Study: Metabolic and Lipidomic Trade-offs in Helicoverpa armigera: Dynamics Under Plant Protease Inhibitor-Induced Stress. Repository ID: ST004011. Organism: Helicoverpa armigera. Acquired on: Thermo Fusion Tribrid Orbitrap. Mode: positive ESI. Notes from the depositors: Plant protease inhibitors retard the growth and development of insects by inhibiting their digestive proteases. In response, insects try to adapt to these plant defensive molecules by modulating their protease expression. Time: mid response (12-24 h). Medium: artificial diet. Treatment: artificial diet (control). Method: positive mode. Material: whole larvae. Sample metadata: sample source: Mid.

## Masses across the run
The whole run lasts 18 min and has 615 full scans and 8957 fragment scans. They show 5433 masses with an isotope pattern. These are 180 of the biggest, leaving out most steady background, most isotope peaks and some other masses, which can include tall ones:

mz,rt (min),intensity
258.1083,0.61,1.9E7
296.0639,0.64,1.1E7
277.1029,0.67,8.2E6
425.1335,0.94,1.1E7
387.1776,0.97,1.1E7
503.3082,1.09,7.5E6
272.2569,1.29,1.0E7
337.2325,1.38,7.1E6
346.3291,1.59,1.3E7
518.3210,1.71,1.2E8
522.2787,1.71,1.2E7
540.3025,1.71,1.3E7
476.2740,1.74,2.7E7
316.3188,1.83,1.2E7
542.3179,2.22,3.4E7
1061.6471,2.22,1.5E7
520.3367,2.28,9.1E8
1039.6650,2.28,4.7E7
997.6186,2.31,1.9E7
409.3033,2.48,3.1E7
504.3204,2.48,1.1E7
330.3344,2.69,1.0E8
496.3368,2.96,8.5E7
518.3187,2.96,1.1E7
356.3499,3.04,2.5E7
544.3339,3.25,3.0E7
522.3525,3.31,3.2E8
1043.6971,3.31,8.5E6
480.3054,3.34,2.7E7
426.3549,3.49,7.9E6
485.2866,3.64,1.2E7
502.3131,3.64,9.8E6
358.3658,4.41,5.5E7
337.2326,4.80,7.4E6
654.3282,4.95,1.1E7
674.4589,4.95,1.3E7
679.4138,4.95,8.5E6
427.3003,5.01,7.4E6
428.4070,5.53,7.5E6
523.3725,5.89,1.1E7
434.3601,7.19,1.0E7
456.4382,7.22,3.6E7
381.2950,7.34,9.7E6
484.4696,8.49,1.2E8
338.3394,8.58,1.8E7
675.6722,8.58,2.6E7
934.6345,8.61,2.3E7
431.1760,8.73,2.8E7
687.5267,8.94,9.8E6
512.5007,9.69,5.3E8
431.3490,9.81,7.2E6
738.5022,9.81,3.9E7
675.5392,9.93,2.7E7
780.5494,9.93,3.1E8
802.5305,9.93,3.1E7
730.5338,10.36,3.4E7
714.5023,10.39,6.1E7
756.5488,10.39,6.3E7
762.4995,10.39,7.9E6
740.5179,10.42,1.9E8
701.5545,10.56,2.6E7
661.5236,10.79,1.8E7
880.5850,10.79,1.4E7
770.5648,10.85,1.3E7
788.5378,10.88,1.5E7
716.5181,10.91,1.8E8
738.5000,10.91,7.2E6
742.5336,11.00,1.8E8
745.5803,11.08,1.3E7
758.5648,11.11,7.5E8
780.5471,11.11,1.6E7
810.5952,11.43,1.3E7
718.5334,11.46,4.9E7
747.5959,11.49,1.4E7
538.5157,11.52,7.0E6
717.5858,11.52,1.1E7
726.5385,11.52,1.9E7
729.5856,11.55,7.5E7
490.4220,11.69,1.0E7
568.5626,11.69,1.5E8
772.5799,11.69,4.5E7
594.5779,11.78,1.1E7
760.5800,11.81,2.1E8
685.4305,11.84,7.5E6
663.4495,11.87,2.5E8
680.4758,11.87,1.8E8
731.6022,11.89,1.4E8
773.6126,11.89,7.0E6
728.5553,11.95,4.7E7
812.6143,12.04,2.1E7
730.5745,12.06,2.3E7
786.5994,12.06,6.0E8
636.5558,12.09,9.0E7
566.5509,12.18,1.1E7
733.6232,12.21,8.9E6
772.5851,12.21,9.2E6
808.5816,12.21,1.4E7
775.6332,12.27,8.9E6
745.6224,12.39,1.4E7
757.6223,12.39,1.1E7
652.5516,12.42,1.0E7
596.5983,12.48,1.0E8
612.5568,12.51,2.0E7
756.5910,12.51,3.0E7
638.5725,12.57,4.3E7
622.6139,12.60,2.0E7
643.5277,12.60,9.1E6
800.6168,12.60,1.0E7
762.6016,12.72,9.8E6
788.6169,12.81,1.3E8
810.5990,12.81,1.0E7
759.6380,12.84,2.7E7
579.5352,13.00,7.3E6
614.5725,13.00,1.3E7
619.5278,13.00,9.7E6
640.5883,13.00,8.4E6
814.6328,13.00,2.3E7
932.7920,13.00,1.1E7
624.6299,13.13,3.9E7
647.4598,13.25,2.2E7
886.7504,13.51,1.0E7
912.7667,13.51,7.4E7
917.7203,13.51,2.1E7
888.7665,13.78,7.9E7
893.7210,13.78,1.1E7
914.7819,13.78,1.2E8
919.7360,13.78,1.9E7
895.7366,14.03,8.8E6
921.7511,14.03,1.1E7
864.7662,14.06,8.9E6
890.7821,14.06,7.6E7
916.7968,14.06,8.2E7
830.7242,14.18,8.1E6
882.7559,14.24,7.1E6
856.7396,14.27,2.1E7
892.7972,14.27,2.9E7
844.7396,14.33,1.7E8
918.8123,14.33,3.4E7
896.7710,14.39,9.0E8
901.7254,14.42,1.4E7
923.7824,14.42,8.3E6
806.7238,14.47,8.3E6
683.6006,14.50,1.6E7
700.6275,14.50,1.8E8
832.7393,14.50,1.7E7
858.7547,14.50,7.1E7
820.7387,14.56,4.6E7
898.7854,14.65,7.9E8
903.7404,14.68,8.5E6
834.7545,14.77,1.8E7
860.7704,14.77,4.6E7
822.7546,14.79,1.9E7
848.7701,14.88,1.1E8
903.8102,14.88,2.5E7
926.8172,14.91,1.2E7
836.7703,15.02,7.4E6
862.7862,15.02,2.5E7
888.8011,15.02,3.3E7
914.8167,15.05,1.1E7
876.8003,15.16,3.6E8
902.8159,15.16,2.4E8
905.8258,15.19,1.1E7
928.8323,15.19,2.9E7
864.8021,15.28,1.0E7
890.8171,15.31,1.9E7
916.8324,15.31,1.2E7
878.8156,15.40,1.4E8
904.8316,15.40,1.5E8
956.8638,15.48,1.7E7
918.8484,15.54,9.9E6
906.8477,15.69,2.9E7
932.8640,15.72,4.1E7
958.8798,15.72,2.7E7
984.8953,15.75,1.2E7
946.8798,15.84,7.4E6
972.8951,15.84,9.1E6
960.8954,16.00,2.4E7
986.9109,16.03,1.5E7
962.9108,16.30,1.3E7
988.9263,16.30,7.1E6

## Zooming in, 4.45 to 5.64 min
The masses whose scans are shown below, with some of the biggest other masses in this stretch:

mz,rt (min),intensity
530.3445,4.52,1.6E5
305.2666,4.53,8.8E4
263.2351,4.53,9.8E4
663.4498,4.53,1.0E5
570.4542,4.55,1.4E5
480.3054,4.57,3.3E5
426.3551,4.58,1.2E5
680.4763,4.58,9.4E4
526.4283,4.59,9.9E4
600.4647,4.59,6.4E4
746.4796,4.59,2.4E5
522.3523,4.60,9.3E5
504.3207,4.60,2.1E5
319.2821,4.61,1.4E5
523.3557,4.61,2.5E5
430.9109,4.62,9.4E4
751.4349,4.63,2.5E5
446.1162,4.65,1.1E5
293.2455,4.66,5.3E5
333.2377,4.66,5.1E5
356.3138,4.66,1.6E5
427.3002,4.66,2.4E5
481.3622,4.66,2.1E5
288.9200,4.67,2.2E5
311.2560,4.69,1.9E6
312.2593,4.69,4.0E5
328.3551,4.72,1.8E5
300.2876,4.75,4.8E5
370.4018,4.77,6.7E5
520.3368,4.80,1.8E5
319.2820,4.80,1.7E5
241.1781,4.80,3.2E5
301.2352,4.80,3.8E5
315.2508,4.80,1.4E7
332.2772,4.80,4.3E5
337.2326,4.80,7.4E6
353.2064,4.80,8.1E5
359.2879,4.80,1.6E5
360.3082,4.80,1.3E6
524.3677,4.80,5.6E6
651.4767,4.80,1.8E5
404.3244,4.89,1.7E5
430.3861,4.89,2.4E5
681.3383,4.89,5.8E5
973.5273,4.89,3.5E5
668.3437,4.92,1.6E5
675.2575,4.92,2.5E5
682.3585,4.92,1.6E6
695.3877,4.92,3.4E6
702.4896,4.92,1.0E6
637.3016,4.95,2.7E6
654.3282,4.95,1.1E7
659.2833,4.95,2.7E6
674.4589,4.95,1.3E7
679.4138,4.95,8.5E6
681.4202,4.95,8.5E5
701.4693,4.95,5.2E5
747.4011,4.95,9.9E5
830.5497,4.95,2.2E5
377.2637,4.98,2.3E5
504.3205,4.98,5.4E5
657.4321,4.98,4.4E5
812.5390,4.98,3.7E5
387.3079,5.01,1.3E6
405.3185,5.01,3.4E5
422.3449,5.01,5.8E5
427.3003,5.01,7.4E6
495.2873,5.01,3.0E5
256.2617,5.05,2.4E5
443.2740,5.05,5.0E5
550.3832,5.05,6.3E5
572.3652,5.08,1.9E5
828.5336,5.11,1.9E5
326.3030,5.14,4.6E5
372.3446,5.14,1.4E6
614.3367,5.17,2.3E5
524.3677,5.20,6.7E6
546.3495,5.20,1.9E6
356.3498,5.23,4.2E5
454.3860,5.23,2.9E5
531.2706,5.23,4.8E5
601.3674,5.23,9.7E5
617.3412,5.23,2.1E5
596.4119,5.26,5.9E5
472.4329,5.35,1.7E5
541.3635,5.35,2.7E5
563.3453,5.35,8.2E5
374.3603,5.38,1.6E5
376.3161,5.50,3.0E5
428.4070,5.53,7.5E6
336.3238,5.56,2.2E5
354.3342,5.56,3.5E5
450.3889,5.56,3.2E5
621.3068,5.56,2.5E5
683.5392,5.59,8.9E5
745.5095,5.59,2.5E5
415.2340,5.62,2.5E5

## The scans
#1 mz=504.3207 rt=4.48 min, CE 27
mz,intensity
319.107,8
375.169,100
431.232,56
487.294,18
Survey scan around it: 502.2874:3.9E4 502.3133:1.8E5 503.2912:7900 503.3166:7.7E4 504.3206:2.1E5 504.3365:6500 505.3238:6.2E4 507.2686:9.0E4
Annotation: Ion C29H47NO4P+, likely [M+NH4]+ of C29H43O4P; structure open. (p = 0.73).
Peak formulas, by exact mass:
  319.107 C17H20O4P+
  375.169 C21H28O4P+
  431.232 C25H36O4P+
  487.294 C29H44O4P+
Ranked candidates for C29H43O4P [M+NH4]+:
  CC(C)(C)c1cc2c(c(C(C)(C)C)c1)OP(=O)(O)Oc1c(cc(C(C)(C)C)cc1C(C)(C)C)C2 (0.37)
  other (0.63)

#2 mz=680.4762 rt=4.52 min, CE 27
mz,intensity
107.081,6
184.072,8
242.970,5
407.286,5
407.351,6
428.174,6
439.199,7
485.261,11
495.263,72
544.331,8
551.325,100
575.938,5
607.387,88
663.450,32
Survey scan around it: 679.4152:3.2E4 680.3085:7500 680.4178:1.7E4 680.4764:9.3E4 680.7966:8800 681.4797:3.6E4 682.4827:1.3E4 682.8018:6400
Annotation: [M+NH4]+ of C42H63O4P; probably Tris(2,4-di-tert-butylphenyl)phosphate, CC(C)(C)c1ccc(OP(=O)(Oc2ccc(C(C)(C)C)cc2C(C)(C)C)Oc2ccc(C(C)(C)C)cc2C(C)(C)C)c(C(C)(C)C)c1 or a near isomer. (p = 0.74). Class: Organic phosphoric acids and derivatives.
Peak formulas, by exact mass:
  184.072 C5H15NO4P+
  439.199 C26H32O4P+
  495.263 C30H40O4P+
  551.325 C34H48O4P+
  607.387 C38H56O4P+
  663.450 C42H64O4P+
Ranked candidates for C42H63O4P [M+NH4]+:
  Tris(2,4-di-tert-butylphenyl)phosphate, CC(C)(C)c1ccc(OP(=O)(Oc2ccc(C(C)(C)C)cc2C(C)(C)C)Oc2ccc(C(C)(C)C)cc2C(C)(C)C)c(C(C)(C)C)c1 (0.34)
  tris(3,5-ditert-butylphenyl) phosphate, CC(C)(C)c1cc(OP(=O)(Oc2cc(C(C)(C)C)cc(C(C)(C)C)c2)Oc2cc(C(C)(C)C)cc(C(C)(C)C)c2)cc(C(C)(C)C)c1 (0.04)
  other (0.62)

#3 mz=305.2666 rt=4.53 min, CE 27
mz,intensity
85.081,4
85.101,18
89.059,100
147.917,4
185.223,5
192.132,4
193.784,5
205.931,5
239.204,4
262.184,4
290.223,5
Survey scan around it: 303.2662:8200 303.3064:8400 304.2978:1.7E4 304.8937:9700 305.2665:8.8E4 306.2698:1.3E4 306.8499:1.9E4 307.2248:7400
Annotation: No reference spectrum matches. Candidate ion formulas, none certain: C17H37O4+ 0.43. By mass alone: 89.059 C4H9O2+, 85.101 C6H13+. Commonly read as 89.059 (polyethylene glycol unit), though other structures fit.

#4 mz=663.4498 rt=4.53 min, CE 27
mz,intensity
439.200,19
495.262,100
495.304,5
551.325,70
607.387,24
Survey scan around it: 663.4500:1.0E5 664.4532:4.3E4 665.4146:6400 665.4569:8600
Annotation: [M+H]+ of C42H63O4P; probably Tris(2,4-di-tert-butylphenyl)phosphate, CC(C)(C)c1ccc(OP(=O)(Oc2ccc(C(C)(C)C)cc2C(C)(C)C)Oc2ccc(C(C)(C)C)cc2C(C)(C)C)c(C(C)(C)C)c1 or a near isomer. (p = 0.75). Class: Organic phosphoric acids and derivatives.
Peak formulas, by exact mass:
  439.200 C26H32O4P+
  495.262 C30H40O4P+
  495.304 C31H44O3P+
  551.325 C34H48O4P+
  607.387 C38H56O4P+
Ranked candidates for C42H63O4P [M+H]+:
  Tris(2,4-di-tert-butylphenyl)phosphate, CC(C)(C)c1ccc(OP(=O)(Oc2ccc(C(C)(C)C)cc2C(C)(C)C)Oc2ccc(C(C)(C)C)cc2C(C)(C)C)c(C(C)(C)C)c1 (0.40)
  tris(3,5-ditert-butylphenyl) phosphate, CC(C)(C)c1cc(OP(=O)(Oc2cc(C(C)(C)C)cc(C(C)(C)C)c2)Oc2cc(C(C)(C)C)cc(C(C)(C)C)c2)cc(C(C)(C)C)c1 (0.04)
  other (0.56)

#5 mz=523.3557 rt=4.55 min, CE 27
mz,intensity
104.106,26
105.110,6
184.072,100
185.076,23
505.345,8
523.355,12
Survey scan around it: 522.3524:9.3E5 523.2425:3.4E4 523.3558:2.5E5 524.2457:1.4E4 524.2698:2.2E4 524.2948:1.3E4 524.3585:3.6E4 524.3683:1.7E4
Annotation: The ion is C26H53NO7P+. (p = 0.96) Class: Glycerophospholipids. The selected precursor is its M+1 isotope peak.

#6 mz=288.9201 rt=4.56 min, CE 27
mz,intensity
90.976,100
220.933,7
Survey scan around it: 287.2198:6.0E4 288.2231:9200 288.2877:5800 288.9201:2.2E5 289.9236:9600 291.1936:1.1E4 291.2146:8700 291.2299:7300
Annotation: Likely inorganic or metal-containing ion. (p = 0.65)

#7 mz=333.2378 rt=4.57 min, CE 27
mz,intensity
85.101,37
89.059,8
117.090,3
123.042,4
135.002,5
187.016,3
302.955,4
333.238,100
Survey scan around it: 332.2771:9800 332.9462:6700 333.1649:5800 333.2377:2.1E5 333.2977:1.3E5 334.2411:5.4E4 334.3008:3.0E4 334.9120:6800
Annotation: The ion is C19H34NaO3+. Another ion of the same compound would help confirm this. (p = 0.97).
Peak formulas, by exact mass:
  85.101 C6H13+
  117.090 C6H13O2+
  333.238 C19H34NaO3+ precursor

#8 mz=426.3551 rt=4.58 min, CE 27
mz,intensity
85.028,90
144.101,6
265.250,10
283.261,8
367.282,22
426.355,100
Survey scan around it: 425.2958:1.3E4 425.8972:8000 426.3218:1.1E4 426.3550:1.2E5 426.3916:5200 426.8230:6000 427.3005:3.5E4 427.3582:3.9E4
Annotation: The ion is C25H48NO4+. (p = 1.00). Class: Fatty Acyls.
Peak formulas, by exact mass:
  85.028 C4H5O2+
  144.101 C7H14NO2+
  265.250 C18H33O+
  283.261 C18H35O2+
  367.282 C22H39O4+
  426.355 C25H48NO4+ precursor

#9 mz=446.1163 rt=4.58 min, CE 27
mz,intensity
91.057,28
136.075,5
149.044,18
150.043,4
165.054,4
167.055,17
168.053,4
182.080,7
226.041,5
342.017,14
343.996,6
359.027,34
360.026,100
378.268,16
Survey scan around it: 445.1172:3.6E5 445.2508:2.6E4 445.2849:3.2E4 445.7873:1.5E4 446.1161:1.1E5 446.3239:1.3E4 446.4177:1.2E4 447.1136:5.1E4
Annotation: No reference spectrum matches. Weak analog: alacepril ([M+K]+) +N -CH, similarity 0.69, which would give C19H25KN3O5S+. No confident formula.

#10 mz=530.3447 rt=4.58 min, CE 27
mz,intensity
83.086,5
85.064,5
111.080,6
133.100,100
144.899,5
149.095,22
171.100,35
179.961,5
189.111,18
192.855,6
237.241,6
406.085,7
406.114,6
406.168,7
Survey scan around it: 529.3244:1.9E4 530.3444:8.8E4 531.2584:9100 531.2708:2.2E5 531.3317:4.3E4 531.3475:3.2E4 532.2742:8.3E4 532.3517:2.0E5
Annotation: Ion C31H48NO6+, likely [M+NH4]+ of C31H44O6; structure open. (p = 0.82). Class: Benzene and substituted derivatives.
Peak formulas, by exact mass:
  83.086 C6H11+
  85.064 C5H9O+
  111.080 C7H11O+
  133.100 C10H13+
  149.095 C10H13O+
  171.100 C9H15O3+
  189.111 C9H17O4+

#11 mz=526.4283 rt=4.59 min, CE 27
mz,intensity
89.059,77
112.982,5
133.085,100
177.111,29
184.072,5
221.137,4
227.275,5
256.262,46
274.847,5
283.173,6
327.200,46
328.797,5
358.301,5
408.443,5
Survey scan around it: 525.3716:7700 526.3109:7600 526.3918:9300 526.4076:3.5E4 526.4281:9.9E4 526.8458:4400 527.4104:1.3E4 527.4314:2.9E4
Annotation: Best ion formula, uncertain: C27H60NO8+. (p = 0.75). Class: Organooxygen compounds.
Peak formulas, by exact mass:
  256.262 C16H34NO+
  283.173 C12H27O7+
  327.200 C14H31O8+

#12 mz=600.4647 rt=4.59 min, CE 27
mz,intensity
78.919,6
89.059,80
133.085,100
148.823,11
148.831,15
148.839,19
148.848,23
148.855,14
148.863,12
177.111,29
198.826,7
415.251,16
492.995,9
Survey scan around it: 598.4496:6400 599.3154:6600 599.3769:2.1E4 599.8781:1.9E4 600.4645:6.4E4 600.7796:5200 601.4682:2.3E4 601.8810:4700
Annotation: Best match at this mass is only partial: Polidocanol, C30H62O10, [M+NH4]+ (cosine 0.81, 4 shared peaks). No confident formula. By mass alone: 89.059 C4H9O2+. Commonly read as 89.059 (polyethylene glycol unit), though other structures fit.

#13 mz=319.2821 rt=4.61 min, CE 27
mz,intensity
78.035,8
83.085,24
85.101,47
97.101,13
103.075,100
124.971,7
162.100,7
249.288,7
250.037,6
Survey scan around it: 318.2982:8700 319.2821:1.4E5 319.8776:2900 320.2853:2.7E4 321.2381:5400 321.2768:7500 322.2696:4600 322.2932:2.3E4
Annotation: Ion C18H39O4+, likely [M+H]+ of C18H38O4; structure open. (p = 0.94). Class: Organooxygen compounds.
Peak formulas, by exact mass:
  83.085 C6H11+
  85.101 C6H13+
  97.101 C7H13+
  103.075 C5H11O2+
Ranked candidates for C18H38O4 [M+H]+:
  1-[2-[2-(2-methoxyethoxy)ethoxy]ethoxy]undecane, CCCCCCCCCCCOCCOCCOCCOC (0.11)
  other (0.89)

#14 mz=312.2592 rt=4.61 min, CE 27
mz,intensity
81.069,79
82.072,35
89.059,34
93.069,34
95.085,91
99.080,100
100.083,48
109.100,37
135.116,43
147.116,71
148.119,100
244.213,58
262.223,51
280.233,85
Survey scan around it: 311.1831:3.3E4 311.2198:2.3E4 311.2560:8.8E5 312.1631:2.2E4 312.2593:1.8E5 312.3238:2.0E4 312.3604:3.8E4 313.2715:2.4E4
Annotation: The ion is C19H35O3+. The selected precursor is its M+1 isotope peak.

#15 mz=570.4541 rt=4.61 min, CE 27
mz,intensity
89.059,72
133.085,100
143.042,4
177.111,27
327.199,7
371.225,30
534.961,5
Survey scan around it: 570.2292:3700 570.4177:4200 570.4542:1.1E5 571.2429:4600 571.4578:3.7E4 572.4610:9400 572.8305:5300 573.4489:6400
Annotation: Ion C29H64NO9+, likely [M+NH4]+ of C29H60O9; structure open. (p = 0.95). Class: Organooxygen compounds.
Peak formulas, by exact mass:
  89.059 C4H9O2+
  133.085 C6H13O3+
  177.111 C8H17O4+
  327.199 C14H31O8+
  371.225 C16H35O9+
Ranked candidates for C29H60O9 [M+NH4]+:
  CCCCCCCCCCCC(C)OCCOCCOCCOCCOCCOCCOCCOCCO (0.26)
  CCCCCCCCCCCCCOCCOCCOCCOCCOCCOCCOCCOCCO (0.14)
  CCCCCCCCCCC(CC)OCCOCCOCCOCCOCCOCCOCCOCCO (in silico) (0.04)
  CCCCCCC(CCCCCC)OCCOCCOCCOCCOCCOCCOCCOCCO (in silico) (0.03)
  other (0.53)

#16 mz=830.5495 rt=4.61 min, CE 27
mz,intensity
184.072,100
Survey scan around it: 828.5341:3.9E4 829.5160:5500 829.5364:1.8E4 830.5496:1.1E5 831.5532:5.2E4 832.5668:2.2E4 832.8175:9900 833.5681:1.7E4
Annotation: Tentatively CCCCCCCCCCCCCCCC(=O)OCC(COP(=O)([O-])OCC[N+](C)(C)C)OC(=O)CCCC=CCC1C(O)CC(O)OC1C=CC(O)CCCCC or a related isomer (C44H82NO12P, [M+H-H2O]+). (p = 0.56).
Peak formulas, by exact mass:
  184.072 C5H15NO4P+

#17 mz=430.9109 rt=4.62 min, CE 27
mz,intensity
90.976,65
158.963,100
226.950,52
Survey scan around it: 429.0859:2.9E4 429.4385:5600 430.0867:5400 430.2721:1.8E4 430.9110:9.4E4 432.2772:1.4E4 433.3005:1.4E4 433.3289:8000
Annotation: Likely salt cluster ion. (p = 0.80)

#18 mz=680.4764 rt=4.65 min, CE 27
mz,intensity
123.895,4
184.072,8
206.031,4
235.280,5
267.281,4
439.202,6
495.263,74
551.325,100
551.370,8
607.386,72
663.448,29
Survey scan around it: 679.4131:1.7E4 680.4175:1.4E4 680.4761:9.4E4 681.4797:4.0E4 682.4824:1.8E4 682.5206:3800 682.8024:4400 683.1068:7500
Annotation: [M+NH4]+ of C42H63O4P; probably Tris(2,4-di-tert-butylphenyl)phosphate, CC(C)(C)c1ccc(OP(=O)(Oc2ccc(C(C)(C)C)cc2C(C)(C)C)Oc2ccc(C(C)(C)C)cc2C(C)(C)C)c(C(C)(C)C)c1 or a near isomer. (p = 0.74). Class: Organic phosphoric acids and derivatives.
Peak formulas, by exact mass:
  184.072 C5H15NO4P+
  439.202 C26H32O4P+
  495.263 C30H40O4P+
  551.325 C34H48O4P+
  607.386 C38H56O4P+
  663.448 C42H64O4P+
Ranked candidates for C42H63O4P [M+NH4]+:
  Tris(2,4-di-tert-butylphenyl)phosphate, CC(C)(C)c1ccc(OP(=O)(Oc2ccc(C(C)(C)C)cc2C(C)(C)C)Oc2ccc(C(C)(C)C)cc2C(C)(C)C)c(C(C)(C)C)c1 (0.35)
  tris(3,5-ditert-butylphenyl) phosphate, CC(C)(C)c1cc(OP(=O)(Oc2cc(C(C)(C)C)cc(C(C)(C)C)c2)Oc2cc(C(C)(C)C)cc(C(C)(C)C)c2)cc(C(C)(C)C)c1 (0.04)
  other (0.61)

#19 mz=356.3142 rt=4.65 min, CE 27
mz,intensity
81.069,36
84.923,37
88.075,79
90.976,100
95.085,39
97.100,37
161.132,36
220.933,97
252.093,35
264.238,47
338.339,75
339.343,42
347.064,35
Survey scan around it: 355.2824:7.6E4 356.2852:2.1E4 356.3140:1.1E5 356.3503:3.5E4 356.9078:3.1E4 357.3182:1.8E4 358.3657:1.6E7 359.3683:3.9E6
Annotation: Best ion formula, uncertain: C21H42NO3+. The call may need more than this one scan. The spectrum may be mixed.

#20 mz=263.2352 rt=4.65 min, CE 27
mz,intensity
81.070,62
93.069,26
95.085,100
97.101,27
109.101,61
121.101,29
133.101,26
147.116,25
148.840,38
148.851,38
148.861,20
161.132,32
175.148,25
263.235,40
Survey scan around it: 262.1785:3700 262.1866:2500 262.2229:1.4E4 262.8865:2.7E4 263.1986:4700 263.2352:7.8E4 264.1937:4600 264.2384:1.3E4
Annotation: Best ion formula, uncertain: C18H31O+. (p = 0.80).
Peak formulas, by exact mass:
  81.070 C6H9+
  93.069 C7H9+
  95.085 C7H11+
  97.101 C7H13+
  109.101 C8H13+
  121.101 C9H13+
  133.101 C10H13+
  147.116 C11H15+
  161.132 C12H17+
  175.148 C13H19+
  263.235 C18H31O+ precursor

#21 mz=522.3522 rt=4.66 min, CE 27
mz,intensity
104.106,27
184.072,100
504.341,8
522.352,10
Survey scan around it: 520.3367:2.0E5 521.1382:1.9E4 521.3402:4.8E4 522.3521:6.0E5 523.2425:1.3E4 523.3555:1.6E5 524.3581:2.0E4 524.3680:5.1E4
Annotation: Fragments are those of a lysophosphatidylcholine. Mass fits LPC 18:1, C26H52NO7P, as [M+H]+. Double-bond position and branching are not determined.
Peak formulas, by exact mass:
  104.106 C5H14NO+
  184.072 C5H15NO4P+
  504.341 C26H51NO6P+
  522.352 C26H53NO7P+ precursor

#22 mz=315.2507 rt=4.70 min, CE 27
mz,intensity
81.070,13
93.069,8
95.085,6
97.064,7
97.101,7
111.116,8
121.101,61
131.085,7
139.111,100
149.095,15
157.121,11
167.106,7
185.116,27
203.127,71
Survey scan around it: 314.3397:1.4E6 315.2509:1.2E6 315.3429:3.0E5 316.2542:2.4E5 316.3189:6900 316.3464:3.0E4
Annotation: [M+H]+ of Dibutyl sebacate (C18H34O4); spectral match. CCCCOC(=O)CCCCCCCCC(=O)OCCCC. Class: Lipids and lipid-like molecules > Fatty Acyls.
Peak formulas, by exact mass:
  81.070 C6H9+
  93.069 C7H9+
  95.085 C7H11+
  97.064 C6H9O+
  97.101 C7H13+
  111.116 C8H15+
  121.101 C9H13+
  131.085 C10H11+
  139.111 C9H15O+
  149.095 C10H13O+
  157.121 C9H17O2+
  167.106 C10H15O2+
  185.116 C10H17O3+
  203.127 C10H19O4+

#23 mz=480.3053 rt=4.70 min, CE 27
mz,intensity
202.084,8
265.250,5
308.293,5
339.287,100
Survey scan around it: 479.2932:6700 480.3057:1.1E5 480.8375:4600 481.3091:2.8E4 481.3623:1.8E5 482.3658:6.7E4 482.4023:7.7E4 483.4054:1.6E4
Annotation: Fragments are those of a lysophosphatidylethanolamine. Mass fits LPE 18:1, C23H46NO7P, as [M+H]+.
Peak formulas, by exact mass:
  265.250 C18H33O+
  308.293 C20H38NO+
  339.287 C21H39O3+

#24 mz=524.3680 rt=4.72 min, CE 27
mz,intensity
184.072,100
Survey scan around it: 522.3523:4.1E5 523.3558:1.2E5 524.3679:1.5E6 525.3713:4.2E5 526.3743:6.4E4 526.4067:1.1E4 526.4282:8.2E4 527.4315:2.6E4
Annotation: The ion is C26H55NO7P+. (p = 1.00). Class: Glycerophospholipids.
Peak formulas, by exact mass:
  184.072 C5H15NO4P+

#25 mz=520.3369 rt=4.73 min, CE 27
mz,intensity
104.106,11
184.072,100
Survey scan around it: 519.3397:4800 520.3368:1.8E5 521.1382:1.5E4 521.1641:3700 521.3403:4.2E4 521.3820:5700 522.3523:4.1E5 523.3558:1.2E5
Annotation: LPC 18:2, C26H50NO7P, [M+H]+; lysophosphatidylcholine by its class-specific fragments.
Peak formulas, by exact mass:
  104.106 C5H14NO+
  184.072 C5H15NO4P+

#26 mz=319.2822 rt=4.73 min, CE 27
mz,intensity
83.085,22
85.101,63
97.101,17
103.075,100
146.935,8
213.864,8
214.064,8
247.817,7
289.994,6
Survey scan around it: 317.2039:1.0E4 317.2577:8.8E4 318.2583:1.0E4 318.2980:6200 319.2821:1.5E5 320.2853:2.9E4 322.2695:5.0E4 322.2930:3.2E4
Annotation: Ion C18H39O4+, likely [M+H]+ of C18H38O4; structure open. (p = 0.94). Class: Organooxygen compounds.
Peak formulas, by exact mass:
  83.085 C6H11+
  85.101 C6H13+
  97.101 C7H13+
  103.075 C5H11O2+
Ranked candidates for C18H38O4 [M+H]+:
  1-[2-[2-(2-methoxyethoxy)ethoxy]ethoxy]undecane, CCCCCCCCCCCOCCOCCOCCOC (0.11)
  other (0.89)

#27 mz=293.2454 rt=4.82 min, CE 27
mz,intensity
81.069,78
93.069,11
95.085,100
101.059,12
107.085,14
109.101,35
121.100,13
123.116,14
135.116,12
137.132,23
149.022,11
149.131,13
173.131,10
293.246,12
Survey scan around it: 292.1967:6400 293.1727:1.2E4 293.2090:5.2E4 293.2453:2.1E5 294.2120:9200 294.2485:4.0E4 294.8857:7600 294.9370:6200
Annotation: Ion C19H33O2+, likely [M+H]+ of C19H32O2; structure open. (p = 0.92). Class: Fatty Acyls.
Peak formulas, by exact mass:
  81.069 C6H9+
  93.069 C7H9+
  95.085 C7H11+
  101.059 C5H9O2+
  107.085 C8H11+
  109.101 C8H13+
  121.100 C9H13+
  123.116 C9H15+
  135.116 C10H15+
  137.132 C10H17+
  149.131 C11H17+
  293.246 C19H33O2+ precursor

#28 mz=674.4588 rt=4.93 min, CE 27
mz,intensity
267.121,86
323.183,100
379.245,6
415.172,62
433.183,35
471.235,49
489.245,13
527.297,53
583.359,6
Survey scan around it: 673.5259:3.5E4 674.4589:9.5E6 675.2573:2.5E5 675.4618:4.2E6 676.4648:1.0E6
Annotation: [M+NH4]+ of C39H60O8, probably CC(C)(C)c1cc(CCC(=O)OCC(CO)(CO)COC(=O)CCc2cc(C(C)(C)C)c(O)c(C(C)(C)C)c2)cc(C(C)(C)C)c1O. (p = 0.76). Class: Benzene and substituted derivatives.
Peak formulas, by exact mass:
  267.121 C14H19O5+
  323.183 C18H27O5+
  379.245 C22H35O5+
  433.183 C23H29O8+
  489.245 C27H37O8+
Ranked candidates for C39H60O8 [M+NH4]+:
  CC(C)(C)c1cc(CCC(=O)OCC(CO)(CO)COC(=O)CCc2cc(C(C)(C)C)c(O)c(C(C)(C)C)c2)cc(C(C)(C)C)c1O (0.76)
  other (0.24)

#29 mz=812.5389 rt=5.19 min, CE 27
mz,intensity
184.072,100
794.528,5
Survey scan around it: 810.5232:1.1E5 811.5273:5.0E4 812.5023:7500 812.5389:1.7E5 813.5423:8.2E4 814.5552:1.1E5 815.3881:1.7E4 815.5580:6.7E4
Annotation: The ion is C44H79NO10P+. (p = 0.95). Class: Glycerophospholipids. This scan alone may not settle the call.
Peak formulas, by exact mass:
  184.072 C5H15NO4P+
  794.528 C44H77NO9P+

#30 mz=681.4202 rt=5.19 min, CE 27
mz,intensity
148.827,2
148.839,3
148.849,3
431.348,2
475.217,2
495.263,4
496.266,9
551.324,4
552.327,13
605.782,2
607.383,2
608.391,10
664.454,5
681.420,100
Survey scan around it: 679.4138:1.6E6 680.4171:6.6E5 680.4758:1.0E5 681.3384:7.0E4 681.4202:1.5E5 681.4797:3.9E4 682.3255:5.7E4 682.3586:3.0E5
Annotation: Best ion formula, uncertain: C36H58N4NaO7+. The call may need more than this one scan. (p = 0.61).
Peak formulas, by exact mass:
  608.391 C35H55NNaO6+
  681.420 C36H58N4NaO7+ precursor
Ranked candidates for C36H58N4O7 [M+Na]+:
  Fusaristatin A, C=C1NC(=O)C(C)C(CCC(C)C(=O)C=CC(C)=CCCC(C)CCCCCC)OC(=O)C(CCC(N)=O)NC(=O)C(C)CNC1=O (0.27)
  other (0.73)

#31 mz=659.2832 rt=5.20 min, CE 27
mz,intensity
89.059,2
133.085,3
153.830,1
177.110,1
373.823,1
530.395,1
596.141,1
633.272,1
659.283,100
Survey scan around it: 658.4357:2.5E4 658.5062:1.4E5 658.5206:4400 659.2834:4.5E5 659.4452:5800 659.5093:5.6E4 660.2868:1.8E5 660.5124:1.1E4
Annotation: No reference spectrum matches. No confident formula. By mass alone: 89.059 C4H9O2+. Commonly read as 89.059 (polyethylene glycol unit), though other structures fit.

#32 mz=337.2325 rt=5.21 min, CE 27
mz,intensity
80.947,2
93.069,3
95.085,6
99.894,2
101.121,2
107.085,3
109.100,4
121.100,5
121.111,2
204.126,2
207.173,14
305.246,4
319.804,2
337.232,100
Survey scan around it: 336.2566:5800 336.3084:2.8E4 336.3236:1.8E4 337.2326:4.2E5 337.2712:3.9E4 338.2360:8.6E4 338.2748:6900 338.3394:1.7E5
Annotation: This mass peaks at the same time as that of scan 22, and together they fit one molecule, C18H34O4, as [M+H]+ there and [M+Na]+ here. [M+Na]+ of C18H34O4, probably Dibutyl sebacate, CCCCOC(=O)CCCCCCCCC(=O)OCCCC. (p = 0.83). Class: Fatty Acyls. Another ion of the same compound would help confirm this.
Peak formulas, by exact mass:
  93.069 C7H9+
  95.085 C7H11+
  107.085 C8H11+
  109.100 C8H13+
  121.100 C9H13+
  337.232 C18H34NaO4+ precursor

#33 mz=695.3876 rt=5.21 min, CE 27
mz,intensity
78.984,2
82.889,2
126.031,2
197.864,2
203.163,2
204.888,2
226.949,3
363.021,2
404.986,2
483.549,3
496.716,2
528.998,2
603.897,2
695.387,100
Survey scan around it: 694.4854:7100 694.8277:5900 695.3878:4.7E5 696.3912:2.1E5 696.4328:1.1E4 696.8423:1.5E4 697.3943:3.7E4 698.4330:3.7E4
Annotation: This mass peaks at the same time as that of scan 28, and the two masses fit one molecule, C39H60O8, as [M+NH4]+ there and [M+K]+ here. That would make the ion C39H60KO8+.

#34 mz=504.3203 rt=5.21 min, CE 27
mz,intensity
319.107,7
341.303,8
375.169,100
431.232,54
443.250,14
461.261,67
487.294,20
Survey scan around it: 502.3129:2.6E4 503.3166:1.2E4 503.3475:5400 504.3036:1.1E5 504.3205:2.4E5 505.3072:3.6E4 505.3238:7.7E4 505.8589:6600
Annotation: [M+NH4]+ of C29H43O4P; best candidate, uncertain: CC(C)(C)c1cc2c(c(C(C)(C)C)c1)OP(=O)(O)Oc1c(cc(C(C)(C)C)cc1C(C)(C)C)C2. (p = 0.54).
Peak formulas, by exact mass:
  319.107 C17H20O4P+
  375.169 C21H28O4P+
  431.232 C25H36O4P+
  487.294 C29H44O4P+
Ranked candidates for C29H43O4P [M+NH4]+:
  CC(C)(C)c1cc2c(c(C(C)(C)C)c1)OP(=O)(O)Oc1c(cc(C(C)(C)C)cc1C(C)(C)C)C2 (0.54)
  COP1(=O)Oc2c(cc(C(C)(C)C)cc2C(C)(C)C)-c2cc(C(C)(C)C)cc(C(C)(C)C)c2O1 (0.06)
  other (0.40)

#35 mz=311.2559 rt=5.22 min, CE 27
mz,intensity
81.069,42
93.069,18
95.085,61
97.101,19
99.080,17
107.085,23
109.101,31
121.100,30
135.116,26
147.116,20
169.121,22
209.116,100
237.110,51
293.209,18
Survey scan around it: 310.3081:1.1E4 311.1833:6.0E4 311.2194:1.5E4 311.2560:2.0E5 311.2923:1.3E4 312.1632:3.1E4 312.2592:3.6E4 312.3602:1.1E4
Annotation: The ion is C19H35O3+. (p = 0.99).
Peak formulas, by exact mass:
  81.069 C6H9+
  93.069 C7H9+
  95.085 C7H11+
  97.101 C7H13+
  99.080 C6H11O+
  107.085 C8H11+
  109.101 C8H13+
  121.100 C9H13+
  135.116 C10H15+
  147.116 C11H15+
  169.121 C10H17O2+

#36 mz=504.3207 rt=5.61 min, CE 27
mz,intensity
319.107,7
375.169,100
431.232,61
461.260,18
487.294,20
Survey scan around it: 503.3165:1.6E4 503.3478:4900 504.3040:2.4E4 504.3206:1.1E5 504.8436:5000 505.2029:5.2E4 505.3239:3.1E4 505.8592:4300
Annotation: [M+NH4]+ of C29H43O4P; best candidate, uncertain: CC(C)(C)c1cc2c(c(C(C)(C)C)c1)OP(=O)(O)Oc1c(cc(C(C)(C)C)cc1C(C)(C)C)C2. (p = 0.54).
Peak formulas, by exact mass:
  319.107 C17H20O4P+
  375.169 C21H28O4P+
  431.232 C25H36O4P+
  487.294 C29H44O4P+
Ranked candidates for C29H43O4P [M+NH4]+:
  CC(C)(C)c1cc2c(c(C(C)(C)C)c1)OP(=O)(O)Oc1c(cc(C(C)(C)C)cc1C(C)(C)C)C2 (0.54)
  COP1(=O)Oc2c(cc(C(C)(C)C)cc2C(C)(C)C)-c2cc(C(C)(C)C)cc(C(C)(C)C)c2O1 (0.06)
  other (0.40)

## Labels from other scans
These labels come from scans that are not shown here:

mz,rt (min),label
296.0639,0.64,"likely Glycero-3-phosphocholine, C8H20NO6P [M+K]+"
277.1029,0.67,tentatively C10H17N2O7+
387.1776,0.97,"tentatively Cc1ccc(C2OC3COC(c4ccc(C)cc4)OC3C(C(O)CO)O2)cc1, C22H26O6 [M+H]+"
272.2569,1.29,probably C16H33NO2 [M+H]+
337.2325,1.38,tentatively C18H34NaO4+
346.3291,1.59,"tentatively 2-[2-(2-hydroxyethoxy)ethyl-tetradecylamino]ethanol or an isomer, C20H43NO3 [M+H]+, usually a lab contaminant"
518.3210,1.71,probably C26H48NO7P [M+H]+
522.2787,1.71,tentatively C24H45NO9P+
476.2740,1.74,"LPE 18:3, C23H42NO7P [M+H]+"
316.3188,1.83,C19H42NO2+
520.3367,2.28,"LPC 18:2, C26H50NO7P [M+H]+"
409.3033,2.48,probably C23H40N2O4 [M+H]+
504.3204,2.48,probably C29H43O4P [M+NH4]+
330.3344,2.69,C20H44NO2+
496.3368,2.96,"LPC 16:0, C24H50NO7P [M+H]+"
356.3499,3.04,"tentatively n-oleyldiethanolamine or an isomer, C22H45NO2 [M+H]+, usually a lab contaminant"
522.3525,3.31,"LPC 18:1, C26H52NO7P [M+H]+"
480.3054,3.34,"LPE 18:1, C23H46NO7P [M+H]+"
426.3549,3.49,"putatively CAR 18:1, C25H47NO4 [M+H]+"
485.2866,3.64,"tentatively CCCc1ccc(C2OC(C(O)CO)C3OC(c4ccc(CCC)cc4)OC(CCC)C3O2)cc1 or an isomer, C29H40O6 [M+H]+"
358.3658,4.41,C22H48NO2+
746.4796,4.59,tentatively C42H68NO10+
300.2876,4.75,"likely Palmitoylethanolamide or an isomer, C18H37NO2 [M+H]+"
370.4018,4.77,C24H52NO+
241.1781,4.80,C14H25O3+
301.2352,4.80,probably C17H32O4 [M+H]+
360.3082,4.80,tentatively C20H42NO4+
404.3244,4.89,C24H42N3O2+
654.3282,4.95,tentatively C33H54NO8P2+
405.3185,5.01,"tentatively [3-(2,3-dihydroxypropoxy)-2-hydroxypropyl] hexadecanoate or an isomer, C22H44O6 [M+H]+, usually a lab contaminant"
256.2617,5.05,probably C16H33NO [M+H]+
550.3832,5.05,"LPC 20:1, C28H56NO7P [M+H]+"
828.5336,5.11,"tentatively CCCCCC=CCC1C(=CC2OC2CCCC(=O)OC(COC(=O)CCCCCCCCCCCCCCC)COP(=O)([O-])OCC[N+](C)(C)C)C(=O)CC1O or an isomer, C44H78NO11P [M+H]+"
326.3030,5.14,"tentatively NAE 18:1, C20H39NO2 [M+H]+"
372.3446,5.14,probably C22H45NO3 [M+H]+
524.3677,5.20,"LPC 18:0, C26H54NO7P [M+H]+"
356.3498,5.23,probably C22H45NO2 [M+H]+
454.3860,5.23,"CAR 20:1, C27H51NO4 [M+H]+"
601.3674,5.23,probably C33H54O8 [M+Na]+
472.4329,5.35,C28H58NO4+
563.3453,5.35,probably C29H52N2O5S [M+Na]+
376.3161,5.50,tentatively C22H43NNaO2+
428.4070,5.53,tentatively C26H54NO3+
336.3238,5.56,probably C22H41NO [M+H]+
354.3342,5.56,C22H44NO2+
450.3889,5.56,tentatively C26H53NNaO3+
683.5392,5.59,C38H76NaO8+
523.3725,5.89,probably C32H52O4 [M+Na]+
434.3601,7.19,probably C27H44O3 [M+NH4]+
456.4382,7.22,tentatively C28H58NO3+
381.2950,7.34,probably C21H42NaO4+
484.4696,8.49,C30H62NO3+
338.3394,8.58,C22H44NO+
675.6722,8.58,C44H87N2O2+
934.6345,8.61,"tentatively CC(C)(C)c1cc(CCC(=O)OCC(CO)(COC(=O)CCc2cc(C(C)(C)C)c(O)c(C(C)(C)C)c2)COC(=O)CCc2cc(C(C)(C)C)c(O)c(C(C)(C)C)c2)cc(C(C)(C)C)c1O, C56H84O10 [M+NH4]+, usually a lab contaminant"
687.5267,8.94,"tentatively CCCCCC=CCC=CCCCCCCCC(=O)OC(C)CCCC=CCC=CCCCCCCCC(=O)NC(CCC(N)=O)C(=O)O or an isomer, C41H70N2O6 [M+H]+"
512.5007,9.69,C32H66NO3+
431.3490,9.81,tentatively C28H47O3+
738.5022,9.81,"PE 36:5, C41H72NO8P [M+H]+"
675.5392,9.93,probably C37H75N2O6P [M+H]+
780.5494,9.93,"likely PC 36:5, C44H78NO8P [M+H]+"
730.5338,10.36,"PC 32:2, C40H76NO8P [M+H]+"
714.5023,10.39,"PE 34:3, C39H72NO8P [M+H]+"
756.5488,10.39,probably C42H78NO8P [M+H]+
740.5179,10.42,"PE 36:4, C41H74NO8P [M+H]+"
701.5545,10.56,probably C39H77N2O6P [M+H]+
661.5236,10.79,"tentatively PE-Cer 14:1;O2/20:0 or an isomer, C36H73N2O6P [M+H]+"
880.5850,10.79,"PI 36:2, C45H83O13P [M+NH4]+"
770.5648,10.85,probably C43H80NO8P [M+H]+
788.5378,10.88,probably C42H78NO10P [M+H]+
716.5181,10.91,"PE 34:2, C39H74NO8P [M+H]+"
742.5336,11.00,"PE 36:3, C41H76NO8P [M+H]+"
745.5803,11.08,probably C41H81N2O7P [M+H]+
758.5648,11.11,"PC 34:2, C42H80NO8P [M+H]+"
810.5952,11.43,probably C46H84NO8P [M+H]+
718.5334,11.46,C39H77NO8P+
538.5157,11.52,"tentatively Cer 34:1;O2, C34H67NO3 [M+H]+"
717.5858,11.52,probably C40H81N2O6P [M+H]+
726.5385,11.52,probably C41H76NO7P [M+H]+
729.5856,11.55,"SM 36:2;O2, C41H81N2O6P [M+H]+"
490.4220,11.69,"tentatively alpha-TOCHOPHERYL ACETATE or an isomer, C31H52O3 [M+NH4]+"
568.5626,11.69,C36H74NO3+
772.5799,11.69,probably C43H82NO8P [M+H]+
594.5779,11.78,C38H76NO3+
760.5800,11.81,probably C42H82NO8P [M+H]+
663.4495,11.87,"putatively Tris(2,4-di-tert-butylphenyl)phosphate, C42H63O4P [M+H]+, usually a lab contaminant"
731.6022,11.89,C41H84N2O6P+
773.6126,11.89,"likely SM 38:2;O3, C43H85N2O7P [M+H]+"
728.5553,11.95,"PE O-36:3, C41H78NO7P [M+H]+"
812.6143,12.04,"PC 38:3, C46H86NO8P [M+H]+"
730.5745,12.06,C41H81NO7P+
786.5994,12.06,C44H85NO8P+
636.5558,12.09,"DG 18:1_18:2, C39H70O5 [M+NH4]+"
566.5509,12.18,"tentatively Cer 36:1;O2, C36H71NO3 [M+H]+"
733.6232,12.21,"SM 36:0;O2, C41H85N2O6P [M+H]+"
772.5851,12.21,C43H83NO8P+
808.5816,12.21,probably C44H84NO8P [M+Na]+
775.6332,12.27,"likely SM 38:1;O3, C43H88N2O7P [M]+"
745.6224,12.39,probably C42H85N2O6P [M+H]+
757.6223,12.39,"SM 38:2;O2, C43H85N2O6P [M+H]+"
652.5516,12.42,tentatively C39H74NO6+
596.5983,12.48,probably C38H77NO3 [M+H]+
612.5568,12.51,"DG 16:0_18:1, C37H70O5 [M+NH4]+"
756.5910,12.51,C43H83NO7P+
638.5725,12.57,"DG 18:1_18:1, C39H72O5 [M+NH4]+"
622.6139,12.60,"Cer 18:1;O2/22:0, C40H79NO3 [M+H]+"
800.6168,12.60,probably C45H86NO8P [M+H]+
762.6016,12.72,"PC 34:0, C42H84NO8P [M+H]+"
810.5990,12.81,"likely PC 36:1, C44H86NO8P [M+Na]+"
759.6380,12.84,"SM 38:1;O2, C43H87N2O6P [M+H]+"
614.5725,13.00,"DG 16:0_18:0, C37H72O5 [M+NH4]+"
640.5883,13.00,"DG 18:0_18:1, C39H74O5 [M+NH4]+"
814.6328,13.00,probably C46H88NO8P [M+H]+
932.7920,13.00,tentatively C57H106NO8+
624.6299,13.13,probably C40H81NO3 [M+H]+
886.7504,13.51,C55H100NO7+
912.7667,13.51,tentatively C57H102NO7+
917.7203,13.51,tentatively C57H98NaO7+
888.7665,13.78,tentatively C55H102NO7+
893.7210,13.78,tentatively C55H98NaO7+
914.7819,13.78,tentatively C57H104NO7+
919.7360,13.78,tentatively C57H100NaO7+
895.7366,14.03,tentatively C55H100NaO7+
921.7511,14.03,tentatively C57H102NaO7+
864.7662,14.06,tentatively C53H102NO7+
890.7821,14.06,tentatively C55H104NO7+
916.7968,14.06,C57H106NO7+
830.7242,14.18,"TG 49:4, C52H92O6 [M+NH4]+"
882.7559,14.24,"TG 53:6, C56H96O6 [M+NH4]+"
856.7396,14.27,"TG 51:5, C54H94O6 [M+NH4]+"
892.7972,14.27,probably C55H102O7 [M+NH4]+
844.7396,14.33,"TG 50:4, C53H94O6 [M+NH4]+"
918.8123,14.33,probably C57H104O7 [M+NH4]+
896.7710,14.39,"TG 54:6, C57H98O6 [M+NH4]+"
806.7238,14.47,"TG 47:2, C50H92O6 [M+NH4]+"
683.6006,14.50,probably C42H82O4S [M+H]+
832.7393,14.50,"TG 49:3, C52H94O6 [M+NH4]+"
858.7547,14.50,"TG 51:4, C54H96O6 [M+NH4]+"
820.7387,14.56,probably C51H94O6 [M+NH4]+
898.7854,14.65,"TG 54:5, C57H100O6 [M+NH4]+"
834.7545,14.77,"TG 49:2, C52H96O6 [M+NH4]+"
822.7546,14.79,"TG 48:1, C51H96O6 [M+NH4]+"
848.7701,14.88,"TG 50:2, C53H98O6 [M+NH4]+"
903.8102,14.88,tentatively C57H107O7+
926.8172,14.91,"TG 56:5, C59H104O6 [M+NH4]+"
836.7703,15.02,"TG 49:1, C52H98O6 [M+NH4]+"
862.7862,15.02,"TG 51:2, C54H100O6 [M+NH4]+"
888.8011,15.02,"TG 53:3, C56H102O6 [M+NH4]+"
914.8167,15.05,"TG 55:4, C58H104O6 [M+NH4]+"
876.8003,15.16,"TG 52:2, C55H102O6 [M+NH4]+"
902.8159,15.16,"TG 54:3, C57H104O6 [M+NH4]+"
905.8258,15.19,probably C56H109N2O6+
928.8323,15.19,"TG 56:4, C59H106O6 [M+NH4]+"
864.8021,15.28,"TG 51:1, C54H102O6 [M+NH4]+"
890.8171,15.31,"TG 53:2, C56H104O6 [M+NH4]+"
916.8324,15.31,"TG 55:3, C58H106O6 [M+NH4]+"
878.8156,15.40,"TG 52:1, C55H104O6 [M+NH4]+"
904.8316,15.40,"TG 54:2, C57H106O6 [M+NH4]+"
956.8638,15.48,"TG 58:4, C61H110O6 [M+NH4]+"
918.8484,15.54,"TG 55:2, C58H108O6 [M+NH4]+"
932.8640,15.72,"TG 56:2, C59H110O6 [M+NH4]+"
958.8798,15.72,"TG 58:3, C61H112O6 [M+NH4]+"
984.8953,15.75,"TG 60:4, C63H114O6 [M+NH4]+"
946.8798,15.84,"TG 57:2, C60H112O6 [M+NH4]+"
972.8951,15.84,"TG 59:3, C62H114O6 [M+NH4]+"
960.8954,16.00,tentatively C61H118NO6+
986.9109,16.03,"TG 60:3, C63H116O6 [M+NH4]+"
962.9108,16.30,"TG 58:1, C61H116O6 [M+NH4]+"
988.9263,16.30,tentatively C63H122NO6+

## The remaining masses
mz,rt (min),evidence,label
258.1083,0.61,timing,probably [M+H]+ of the molecule that gives 296.0639 (likely Glycero-3-phosphocholine)
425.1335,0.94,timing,probably [M+K]+ of the molecule that gives 387.1776 (C22H26O6)
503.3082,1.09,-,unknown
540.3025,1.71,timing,probably [M+Na]+ of the molecule that gives 518.3210 (C26H48NO7P)
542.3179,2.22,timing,probably [M+Na]+ of the molecule that gives 520.3367 (LPC 18:2)
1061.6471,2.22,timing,probably [2M+Na]+ of the molecule that gives 520.3367 (LPC 18:2)
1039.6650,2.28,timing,probably [2M+H]+ of the molecule that gives 520.3367 (LPC 18:2)
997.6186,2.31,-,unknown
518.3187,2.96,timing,probably [M+Na]+ of the molecule that gives 496.3368 (LPC 16:0)
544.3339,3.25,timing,probably [M+Na]+ of the molecule that gives 522.3525 (LPC 18:1)
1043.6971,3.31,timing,probably [2M+H]+ of the molecule that gives 522.3525 (LPC 18:1)
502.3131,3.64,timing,probably [M+NH4]+ of the molecule that gives 485.2866 (C29H40O6)
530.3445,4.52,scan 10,probably C31H44O6 [M+NH4]+
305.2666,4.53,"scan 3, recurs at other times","unknown (perhaps background, or a peak's tail)"
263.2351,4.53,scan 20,tentatively C18H31O+
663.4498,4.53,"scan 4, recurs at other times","likely Tris(2,4-di-tert-butylphenyl)phosphate or an isomer, C42H63O4P [M+H]+, usually a lab contaminant (perhaps background, or a peak's tail)"
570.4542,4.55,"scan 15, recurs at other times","probably C29H60O9 [M+NH4]+ (perhaps background, or a peak's tail)"
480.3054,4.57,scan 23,"LPE 18:1, C23H46NO7P [M+H]+"
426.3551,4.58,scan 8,C25H48NO4+
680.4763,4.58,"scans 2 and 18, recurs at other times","likely Tris(2,4-di-tert-butylphenyl)phosphate or an isomer, C42H63O4P [M+NH4]+, usually a lab contaminant (perhaps background, or a peak's tail)"
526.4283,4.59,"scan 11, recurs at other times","tentatively C27H60NO8+ (perhaps background, or a peak's tail)"
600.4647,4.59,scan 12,unknown
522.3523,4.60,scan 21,"LPC 18:1, C26H52NO7P [M+H]+"
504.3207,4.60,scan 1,probably C29H43O4P [M+NH4]+
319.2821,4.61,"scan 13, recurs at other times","probably C18H38O4 [M+H]+ (perhaps background, or a peak's tail)"
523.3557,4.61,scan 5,perhaps an isotope peak of C26H53NO7P+
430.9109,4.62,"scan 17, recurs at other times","probably a salt cluster ion (perhaps background, or a peak's tail)"
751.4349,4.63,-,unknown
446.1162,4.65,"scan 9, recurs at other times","unknown (perhaps background, or a peak's tail)"
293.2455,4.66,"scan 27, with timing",probably [M+H-H2O]+ of the molecule that gives 311.2560 (C19H34O3)
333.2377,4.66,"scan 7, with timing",probably [M+Na]+ of the molecule that gives 311.2560 (C19H34O3)
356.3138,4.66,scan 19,tentatively C21H42NO3+ (the spectrum may be mixed)
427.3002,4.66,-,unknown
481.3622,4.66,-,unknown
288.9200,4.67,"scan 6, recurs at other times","probably an inorganic or metal-containing ion (perhaps background, or a peak's tail)"
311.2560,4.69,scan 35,"C19H35O3+, which with 333.2377 and 293.2455 fits [M+H]+ of C19H34O3"
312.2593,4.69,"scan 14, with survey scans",probably an isotope peak of 311.2560
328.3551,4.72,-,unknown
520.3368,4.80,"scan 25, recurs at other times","LPC 18:2, C26H50NO7P [M+H]+ (perhaps background, or a peak's tail)"
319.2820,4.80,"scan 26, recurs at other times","probably C18H38O4 [M+H]+ (perhaps background, or a peak's tail)"
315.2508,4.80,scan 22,"putatively Dibutyl sebacate, C18H34O4 [M+H]+, usually a lab contaminant"
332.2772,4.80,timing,"probably [M+NH4]+ of the molecule that gives 315.2508 (putatively Dibutyl sebacate), usually a lab contaminant"
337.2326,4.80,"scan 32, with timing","probably [M+Na]+ of the molecule that gives 315.2508 (putatively Dibutyl sebacate), usually a lab contaminant"
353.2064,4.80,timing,"probably [M+K]+ of the molecule that gives 315.2508 (putatively Dibutyl sebacate), usually a lab contaminant"
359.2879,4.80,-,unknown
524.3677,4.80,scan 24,C26H55NO7P+
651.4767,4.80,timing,"probably [2M+Na]+ of the molecule that gives 315.2508 (putatively Dibutyl sebacate), usually a lab contaminant"
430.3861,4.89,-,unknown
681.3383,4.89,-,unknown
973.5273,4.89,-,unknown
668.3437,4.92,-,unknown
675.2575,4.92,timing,probably [M+K]+ of the molecule that gives 654.3282 (tentatively C33H50O8P2)
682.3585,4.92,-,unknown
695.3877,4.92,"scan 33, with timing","probably [M+K]+ of the molecule that gives 674.4589 (C39H60O8), usually a lab contaminant"
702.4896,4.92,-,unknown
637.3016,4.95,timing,probably [M+H]+ of the molecule that gives 654.3282 (tentatively C33H50O8P2)
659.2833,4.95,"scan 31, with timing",probably [M+Na]+ of the molecule that gives 654.3282 (tentatively C33H50O8P2)
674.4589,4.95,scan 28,"likely CC(C)(C)c1cc(CCC(=O)OCC(CO)(CO)COC(=O)CCc2cc(C(C)(C)C)c(O)c(C(C)(C)C)c2)cc(C(C)(C)C)c1O, C39H60O8 [M+NH4]+, usually a lab contaminant"
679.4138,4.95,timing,"probably [M+Na]+ of the molecule that gives 674.4589 (C39H60O8), usually a lab contaminant"
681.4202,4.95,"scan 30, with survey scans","probably an isotope peak of 679.4138, and not the ion that its scan alone suggests"
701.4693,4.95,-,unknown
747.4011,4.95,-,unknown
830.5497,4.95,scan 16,"tentatively CCCCCCCCCCCCCCCC(=O)OCC(COP(=O)([O-])OCC[N+](C)(C)C)OC(=O)CCCC=CCC1C(O)CC(O)OC1C=CC(O)CCCCC or an isomer, C44H82NO12P [M+H-H2O]+"
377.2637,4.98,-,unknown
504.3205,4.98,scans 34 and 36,"tentatively CC(C)(C)c1cc2c(c(C(C)(C)C)c1)OP(=O)(O)Oc1c(cc(C(C)(C)C)cc1C(C)(C)C)C2, C29H43O4P [M+NH4]+, usually a lab contaminant"
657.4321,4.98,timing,"probably [M+H]+ of the molecule that gives 674.4589 (C39H60O8), usually a lab contaminant"
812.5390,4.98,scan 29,probably C44H79NO10P+
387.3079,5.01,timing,"probably [M+H-H2O]+ of the molecule that gives 405.3185 (C22H44O6), usually a lab contaminant"
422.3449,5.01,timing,"probably [M+NH4]+ of the molecule that gives 405.3185 (C22H44O6), usually a lab contaminant"
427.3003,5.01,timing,"probably [M+Na]+ of the molecule that gives 405.3185 (C22H44O6), usually a lab contaminant"
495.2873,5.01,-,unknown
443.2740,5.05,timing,"probably [M+K]+ of the molecule that gives 405.3185 (C22H44O6), usually a lab contaminant"
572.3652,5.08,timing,probably [M+Na]+ of the molecule that gives 550.3832 (LPC 20:1)
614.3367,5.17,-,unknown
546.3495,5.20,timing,probably [M+Na]+ of the molecule that gives 524.3677 (LPC 18:0)
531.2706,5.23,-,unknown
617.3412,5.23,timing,probably [M+K]+ of the molecule that gives 601.3674 (C33H54O8)
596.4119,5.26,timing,probably [M+NH4]+ of the molecule that gives 601.3674 (C33H54O8)
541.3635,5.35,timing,probably [M+H]+ of the molecule that gives 563.3453 (C29H52N2O5S)
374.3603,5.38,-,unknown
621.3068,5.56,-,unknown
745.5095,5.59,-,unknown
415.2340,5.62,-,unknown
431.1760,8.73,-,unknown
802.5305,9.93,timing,probably [M+Na]+ of the molecule that gives 780.5494 (likely PC 36:5)
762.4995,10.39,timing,probably [M+Na]+ of the molecule that gives 740.5179 (PE 36:4)
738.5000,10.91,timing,probably [M+Na]+ of the molecule that gives 716.5181 (PE 34:2)
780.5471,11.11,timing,probably [M+Na]+ of the molecule that gives 758.5648 (PC 34:2)
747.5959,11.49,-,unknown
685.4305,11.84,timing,"probably [M+Na]+ of the molecule that gives 663.4495 (putatively Tris(2,4-di-tert-butylphenyl)phosphate), usually a lab contaminant"
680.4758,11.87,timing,"probably [M+NH4]+ of the molecule that gives 663.4495 (putatively Tris(2,4-di-tert-butylphenyl)phosphate), usually a lab contaminant"
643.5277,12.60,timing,probably [M+Na]+ of the molecule that gives 638.5725 (DG 18:1_18:1)
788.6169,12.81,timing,probably [M+H]+ of the molecule that gives 810.5990 (likely PC 36:1)
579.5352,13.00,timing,probably [M+H-H2O]+ of the molecule that gives 614.5725 (DG 16:0_18:0)
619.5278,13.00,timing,probably [M+Na]+ of the molecule that gives 614.5725 (DG 16:0_18:0)
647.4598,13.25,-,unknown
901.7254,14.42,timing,probably [M+Na]+ of the molecule that gives 896.7710 (TG 54:6)
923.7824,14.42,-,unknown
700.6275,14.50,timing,probably [M+NH4]+ of the molecule that gives 683.6006 (C42H82O4S)
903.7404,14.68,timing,probably [M+Na]+ of the molecule that gives 898.7854 (TG 54:5)
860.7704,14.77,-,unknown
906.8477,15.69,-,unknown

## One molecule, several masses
- At 0.64 min, 2 masses probably come from one molecule, likely Glycero-3-phosphocholine (C8H20NO6P): 296.0639 [M+K]+ and 258.1083 [M+H]+.
- At 0.97 min, 2 masses probably come from one molecule, tentatively Cc1ccc(C2OC3COC(c4ccc(C)cc4)OC3C(C(O)CO)O2)cc1 (C22H26O6): 387.1776 [M+H]+ and 425.1335 [M+K]+.
- At 1.71 min, 2 masses probably come from one molecule, C26H48NO7P: 518.3210 [M+H]+ and 540.3025 [M+Na]+.
- At 2.28 min, 4 masses probably come from one molecule, LPC 18:2 (C26H50NO7P): 520.3367 [M+H]+, 542.3179 [M+Na]+, 1039.6650 [2M+H]+ and 1061.6471 [2M+Na]+.
- At 2.96 min, 2 masses probably come from one molecule, LPC 16:0 (C24H50NO7P): 496.3368 [M+H]+ and 518.3187 [M+Na]+.
- At 3.31 min, 3 masses probably come from one molecule, LPC 18:1 (C26H52NO7P): 522.3525 [M+H]+, 544.3339 [M+Na]+ and 1043.6971 [2M+H]+.
- At 3.64 min, 2 masses probably come from one molecule, tentatively CCCc1ccc(C2OC(C(O)CO)C3OC(c4ccc(CCC)cc4)OC(CCC)C3O2)cc1 or an isomer (C29H40O6): 485.2866 [M+H]+ and 502.3131 [M+NH4]+.
- At 4.69 min, 3 masses probably come from one molecule, C19H34O3: 311.2560 [M+H]+, 333.2377 [M+Na]+ and 293.2455 [M+H-H2O]+.
- At 4.80 min, 5 masses probably come from one molecule, putatively Dibutyl sebacate (C18H34O4), usually a lab contaminant: 315.2508 [M+H]+, 337.2326 [M+Na]+, 332.2772 [M+NH4]+, 353.2064 [M+K]+ and 651.4767 [2M+Na]+.
- At 4.95 min, 4 masses probably come from one molecule, likely CC(C)(C)c1cc(CCC(=O)OCC(CO)(CO)COC(=O)CCc2cc(C(C)(C)C)c(O)c(C(C)(C)C)c2)cc(C(C)(C)C)c1O (C39H60O8), usually a lab contaminant: 674.4589 [M+NH4]+, 657.4321 [M+H]+, 679.4138 [M+Na]+ and 695.3877 [M+K]+.
- At 4.95 min, 4 masses probably come from one molecule, C33H50O8P2: 654.3282 [M+NH4]+, 637.3016 [M+H]+, 659.2833 [M+Na]+ and 675.2575 [M+K]+.
- At 5.01 min, 5 masses probably come from one molecule, tentatively [3-(2,3-dihydroxypropoxy)-2-hydroxypropyl] hexadecanoate or an isomer (C22H44O6), usually a lab contaminant: 405.3185 [M+H]+, 427.3003 [M+Na]+, 422.3449 [M+NH4]+, 443.2740 [M+K]+ and 387.3079 [M+H-H2O]+.
- At 5.05 min, 2 masses probably come from one molecule, LPC 20:1 (C28H56NO7P): 550.3832 [M+H]+ and 572.3652 [M+Na]+.
- At 5.20 min, 2 masses probably come from one molecule, LPC 18:0 (C26H54NO7P): 524.3677 [M+H]+ and 546.3495 [M+Na]+.
- At 5.23 min, 3 masses probably come from one molecule, C33H54O8: 601.3674 [M+Na]+, 596.4119 [M+NH4]+ and 617.3412 [M+K]+.
- At 5.35 min, 2 masses probably come from one molecule, C29H52N2O5S: 563.3453 [M+Na]+ and 541.3635 [M+H]+.
- At 9.93 min, 2 masses probably come from one molecule, likely PC 36:5 (C44H78NO8P): 780.5494 [M+H]+ and 802.5305 [M+Na]+.
- At 10.42 min, 2 masses probably come from one molecule, PE 36:4 (C41H74NO8P): 740.5179 [M+H]+ and 762.4995 [M+Na]+.
- At 10.91 min, 2 masses probably come from one molecule, PE 34:2 (C39H74NO8P): 716.5181 [M+H]+ and 738.5000 [M+Na]+.
- At 11.11 min, 2 masses probably come from one molecule, PC 34:2 (C42H80NO8P): 758.5648 [M+H]+ and 780.5471 [M+Na]+.
- At 11.87 min, 3 masses probably come from one molecule, putatively Tris(2,4-di-tert-butylphenyl)phosphate (C42H63O4P), usually a lab contaminant: 663.4495 [M+H]+, 685.4305 [M+Na]+ and 680.4758 [M+NH4]+.
- At 12.57 min, 2 masses probably come from one molecule, DG 18:1_18:1 (C39H72O5): 638.5725 [M+NH4]+ and 643.5277 [M+Na]+.
- At 12.81 min, 2 masses probably come from one molecule, likely PC 36:1 (C44H86NO8P): 810.5990 [M+Na]+ and 788.6169 [M+H]+.
- At 13.00 min, 3 masses probably come from one molecule, DG 16:0_18:0 (C37H72O5): 614.5725 [M+NH4]+, 619.5278 [M+Na]+ and 579.5352 [M+H-H2O]+.
- At 14.39 min, 2 masses probably come from one molecule, TG 54:6 (C57H98O6): 896.7710 [M+NH4]+ and 901.7254 [M+Na]+.
- At 14.50 min, 2 masses probably come from one molecule, C42H82O4S: 683.6006 [M+H]+ and 700.6275 [M+NH4]+.
- At 14.65 min, 2 masses probably come from one molecule, TG 54:5 (C57H100O6): 898.7854 [M+NH4]+ and 903.7404 [M+Na]+.